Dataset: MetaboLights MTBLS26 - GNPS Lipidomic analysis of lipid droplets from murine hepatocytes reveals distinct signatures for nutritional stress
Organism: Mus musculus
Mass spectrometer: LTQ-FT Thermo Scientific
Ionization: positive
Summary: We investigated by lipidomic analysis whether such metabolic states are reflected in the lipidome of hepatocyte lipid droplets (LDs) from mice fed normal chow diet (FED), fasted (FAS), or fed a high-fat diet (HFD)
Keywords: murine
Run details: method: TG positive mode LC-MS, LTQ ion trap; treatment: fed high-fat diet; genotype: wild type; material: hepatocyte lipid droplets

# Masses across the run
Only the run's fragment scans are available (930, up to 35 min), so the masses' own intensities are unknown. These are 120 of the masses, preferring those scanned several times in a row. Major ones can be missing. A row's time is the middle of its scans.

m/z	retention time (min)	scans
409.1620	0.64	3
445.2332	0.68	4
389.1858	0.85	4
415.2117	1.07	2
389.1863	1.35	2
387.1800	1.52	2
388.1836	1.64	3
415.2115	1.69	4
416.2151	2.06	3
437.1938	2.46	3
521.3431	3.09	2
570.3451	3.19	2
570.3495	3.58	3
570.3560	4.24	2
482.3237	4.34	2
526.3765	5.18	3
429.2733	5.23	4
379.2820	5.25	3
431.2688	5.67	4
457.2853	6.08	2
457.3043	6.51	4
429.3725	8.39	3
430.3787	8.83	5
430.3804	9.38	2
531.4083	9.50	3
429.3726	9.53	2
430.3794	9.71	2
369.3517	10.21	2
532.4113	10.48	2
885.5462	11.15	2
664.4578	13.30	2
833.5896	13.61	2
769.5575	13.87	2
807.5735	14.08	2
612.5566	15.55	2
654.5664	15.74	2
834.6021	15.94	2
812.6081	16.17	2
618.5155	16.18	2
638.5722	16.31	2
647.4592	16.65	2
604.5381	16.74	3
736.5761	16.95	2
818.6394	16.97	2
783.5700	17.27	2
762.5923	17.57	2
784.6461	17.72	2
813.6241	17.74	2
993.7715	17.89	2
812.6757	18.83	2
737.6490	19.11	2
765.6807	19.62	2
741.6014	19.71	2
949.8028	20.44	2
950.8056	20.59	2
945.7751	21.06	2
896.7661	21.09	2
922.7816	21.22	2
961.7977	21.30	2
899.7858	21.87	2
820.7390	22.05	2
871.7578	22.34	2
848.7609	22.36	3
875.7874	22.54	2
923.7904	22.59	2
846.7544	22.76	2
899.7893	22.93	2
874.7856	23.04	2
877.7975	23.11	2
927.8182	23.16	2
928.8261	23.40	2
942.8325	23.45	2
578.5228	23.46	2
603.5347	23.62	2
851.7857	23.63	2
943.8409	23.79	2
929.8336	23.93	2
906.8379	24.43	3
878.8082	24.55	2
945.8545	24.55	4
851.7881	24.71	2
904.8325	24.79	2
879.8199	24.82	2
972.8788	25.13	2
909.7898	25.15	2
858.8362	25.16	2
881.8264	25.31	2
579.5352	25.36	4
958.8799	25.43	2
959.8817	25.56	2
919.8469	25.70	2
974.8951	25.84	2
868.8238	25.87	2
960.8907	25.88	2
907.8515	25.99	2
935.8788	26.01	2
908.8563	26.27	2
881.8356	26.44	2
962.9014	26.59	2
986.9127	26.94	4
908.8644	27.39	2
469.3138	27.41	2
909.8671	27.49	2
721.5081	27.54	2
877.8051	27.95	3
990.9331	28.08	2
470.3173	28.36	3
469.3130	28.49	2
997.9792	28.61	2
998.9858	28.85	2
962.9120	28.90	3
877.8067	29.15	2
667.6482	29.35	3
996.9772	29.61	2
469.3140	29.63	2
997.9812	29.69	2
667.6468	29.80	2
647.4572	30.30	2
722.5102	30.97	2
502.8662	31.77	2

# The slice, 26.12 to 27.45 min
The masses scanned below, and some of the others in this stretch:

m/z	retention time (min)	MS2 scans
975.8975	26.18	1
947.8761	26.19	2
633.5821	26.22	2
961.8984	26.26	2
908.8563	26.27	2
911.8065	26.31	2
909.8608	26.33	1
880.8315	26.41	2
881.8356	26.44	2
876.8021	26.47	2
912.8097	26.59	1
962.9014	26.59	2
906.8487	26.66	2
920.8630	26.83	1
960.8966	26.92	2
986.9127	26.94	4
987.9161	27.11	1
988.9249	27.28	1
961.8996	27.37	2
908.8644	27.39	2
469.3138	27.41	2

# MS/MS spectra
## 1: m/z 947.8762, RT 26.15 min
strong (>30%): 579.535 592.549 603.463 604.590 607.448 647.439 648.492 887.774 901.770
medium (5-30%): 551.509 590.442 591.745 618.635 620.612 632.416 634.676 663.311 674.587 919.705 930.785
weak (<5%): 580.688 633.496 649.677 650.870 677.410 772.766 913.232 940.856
Tentative composition C59H115N2O6+. Another ion of the same compound would help confirm this. Much of the strong signal is not assigned to this ion.

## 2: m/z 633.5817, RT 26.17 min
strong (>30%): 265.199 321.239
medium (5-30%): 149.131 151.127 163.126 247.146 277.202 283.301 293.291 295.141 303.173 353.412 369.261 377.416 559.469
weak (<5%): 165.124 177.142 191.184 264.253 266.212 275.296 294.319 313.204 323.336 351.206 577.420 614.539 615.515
Tentative composition C41H77O4+. Much of the strong signal is not assigned to this ion.

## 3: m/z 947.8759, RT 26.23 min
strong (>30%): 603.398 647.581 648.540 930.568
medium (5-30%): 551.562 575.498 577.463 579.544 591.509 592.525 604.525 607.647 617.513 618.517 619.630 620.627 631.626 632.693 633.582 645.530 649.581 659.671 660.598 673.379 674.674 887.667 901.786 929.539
Tentative composition C59H115N2O6+. Another ion of the same compound would help confirm this.
Peak assignments: 579.544 = C36H71N2O3+ | 591.509 = C36H67N2O4+ | 592.525 = C37H70NO4+ | 604.525 = C38H70NO4+ | 607.647 = C40H83N2O+ | 659.671 = C45H87O2+ | 660.598 = C42H78NO4+ | 674.674 = C45H88NO2+

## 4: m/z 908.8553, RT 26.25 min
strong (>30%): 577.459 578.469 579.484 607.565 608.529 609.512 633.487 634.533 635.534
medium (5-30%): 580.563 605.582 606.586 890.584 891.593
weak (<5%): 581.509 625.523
Tentative composition C57H114NO6+. Much of the strong signal is not assigned to this ion.

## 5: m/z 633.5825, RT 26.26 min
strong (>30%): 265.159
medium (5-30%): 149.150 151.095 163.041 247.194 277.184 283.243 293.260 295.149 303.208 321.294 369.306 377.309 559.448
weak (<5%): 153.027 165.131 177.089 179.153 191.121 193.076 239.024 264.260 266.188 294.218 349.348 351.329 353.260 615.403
Tentative composition C41H77O4+.

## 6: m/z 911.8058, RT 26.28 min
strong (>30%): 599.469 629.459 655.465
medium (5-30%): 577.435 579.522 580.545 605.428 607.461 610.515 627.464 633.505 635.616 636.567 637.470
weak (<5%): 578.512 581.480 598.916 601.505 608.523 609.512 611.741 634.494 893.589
Tentative composition C59H107O6+. Another ion of the same compound would help confirm this. Much of the strong signal is not assigned to this ion.

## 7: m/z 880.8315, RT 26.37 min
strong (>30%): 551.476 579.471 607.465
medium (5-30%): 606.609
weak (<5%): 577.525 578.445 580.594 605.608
Tentative composition C55H110NO6+. Much of the strong signal is not assigned to this ion.

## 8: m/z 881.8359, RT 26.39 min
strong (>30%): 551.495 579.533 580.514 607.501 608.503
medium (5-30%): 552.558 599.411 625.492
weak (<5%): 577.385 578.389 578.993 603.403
Tentative composition C55H110NO6+. What was isolated is the M+1 isotope of that ion.

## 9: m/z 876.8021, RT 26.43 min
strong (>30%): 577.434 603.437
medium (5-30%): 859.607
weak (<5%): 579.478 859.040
Tentative composition C55H106NO6+. This scan alone may not settle the call. Much of the strong signal is not assigned to this ion.

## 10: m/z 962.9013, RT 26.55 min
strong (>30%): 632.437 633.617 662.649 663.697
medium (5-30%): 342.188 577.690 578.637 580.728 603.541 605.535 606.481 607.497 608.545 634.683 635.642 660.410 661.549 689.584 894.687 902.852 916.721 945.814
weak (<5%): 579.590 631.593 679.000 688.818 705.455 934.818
Tentative composition C61H118NO6+. What was isolated is the M+2 isotope of that ion.

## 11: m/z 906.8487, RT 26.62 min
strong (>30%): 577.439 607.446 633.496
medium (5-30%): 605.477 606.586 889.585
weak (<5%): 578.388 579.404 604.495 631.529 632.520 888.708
Tentative composition C57H112NO6+. This scan alone may not settle the call. Much of the strong signal is not assigned to this ion.

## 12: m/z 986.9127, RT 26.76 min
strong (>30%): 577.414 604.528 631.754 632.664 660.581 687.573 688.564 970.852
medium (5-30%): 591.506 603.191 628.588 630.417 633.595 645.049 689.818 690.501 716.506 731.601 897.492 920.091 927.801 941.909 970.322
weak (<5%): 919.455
Tentative composition C63H120NO6+. Much of the strong signal is not assigned to this ion.

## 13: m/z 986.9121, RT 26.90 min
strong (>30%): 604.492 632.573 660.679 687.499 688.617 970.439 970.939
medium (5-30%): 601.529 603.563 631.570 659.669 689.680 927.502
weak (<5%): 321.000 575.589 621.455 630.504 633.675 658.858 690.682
Composition C63H120NO6+; not identified further.
Peak assignments: 604.492 = C37H66NO5+ | 631.570 = C41H75O4+ | 659.669 = C45H87O2+ | 688.617 = C44H82NO4+ | 689.680 = C46H89O3+

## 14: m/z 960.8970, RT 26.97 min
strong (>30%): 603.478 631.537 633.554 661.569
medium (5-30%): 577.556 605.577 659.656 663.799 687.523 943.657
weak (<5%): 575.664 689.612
Tentative composition C61H118NO6+. Much of the strong signal is not assigned to this ion.

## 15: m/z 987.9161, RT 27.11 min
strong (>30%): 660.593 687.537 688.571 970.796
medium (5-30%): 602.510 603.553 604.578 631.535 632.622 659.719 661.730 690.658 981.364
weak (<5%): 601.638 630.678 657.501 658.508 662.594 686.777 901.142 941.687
Tentative composition C63H120NO6+. What was isolated is the M+1 isotope of that ion.

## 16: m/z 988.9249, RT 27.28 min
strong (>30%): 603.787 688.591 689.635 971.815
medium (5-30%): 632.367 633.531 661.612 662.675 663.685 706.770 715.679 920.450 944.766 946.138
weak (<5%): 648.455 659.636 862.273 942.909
Tentative composition C63H122NO6+. Much of the strong signal is not assigned to this ion.

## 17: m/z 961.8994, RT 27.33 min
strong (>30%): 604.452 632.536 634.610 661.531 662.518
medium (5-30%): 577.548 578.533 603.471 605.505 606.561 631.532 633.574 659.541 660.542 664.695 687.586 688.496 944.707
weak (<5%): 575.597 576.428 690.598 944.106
Tentative composition C61H118NO6+. What was isolated is the M+1 isotope of that ion.

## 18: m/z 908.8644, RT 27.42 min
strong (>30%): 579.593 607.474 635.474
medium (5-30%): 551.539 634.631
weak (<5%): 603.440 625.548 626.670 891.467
Tentative composition C57H114NO6+. Much of the strong signal is not assigned to this ion.

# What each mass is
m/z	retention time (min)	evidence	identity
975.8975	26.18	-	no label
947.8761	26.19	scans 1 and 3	tentatively C59H115N2O6+ (the spectrum may be mixed)
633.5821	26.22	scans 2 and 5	tentatively C41H77O4+ (the spectrum may be mixed)
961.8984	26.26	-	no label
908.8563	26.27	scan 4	tentatively C57H114NO6+ (the spectrum may be mixed)
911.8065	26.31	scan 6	tentatively C59H107O6+ (the spectrum may be mixed)
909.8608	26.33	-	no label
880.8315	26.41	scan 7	tentatively C55H110NO6+ (the spectrum may be mixed)
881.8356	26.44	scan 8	perhaps an isotope peak of C55H110NO6+
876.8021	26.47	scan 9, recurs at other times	tentatively C55H106NO6+ (the spectrum may be mixed) (perhaps background, or a peak's tail)
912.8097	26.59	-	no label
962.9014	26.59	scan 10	perhaps an isotope peak of C61H118NO6+
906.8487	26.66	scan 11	tentatively C57H112NO6+ (the spectrum may be mixed)
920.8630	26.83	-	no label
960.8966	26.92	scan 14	tentatively C61H118NO6+ (the spectrum may be mixed)
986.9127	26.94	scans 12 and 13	tentatively C63H120NO6+ (the spectrum may be mixed)
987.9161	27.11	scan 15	perhaps an isotope peak of C63H120NO6+
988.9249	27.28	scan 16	tentatively C63H122NO6+ (the spectrum may be mixed)
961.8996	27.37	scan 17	perhaps an isotope peak of C61H118NO6+
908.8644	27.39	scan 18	tentatively C57H114NO6+ (the spectrum may be mixed)
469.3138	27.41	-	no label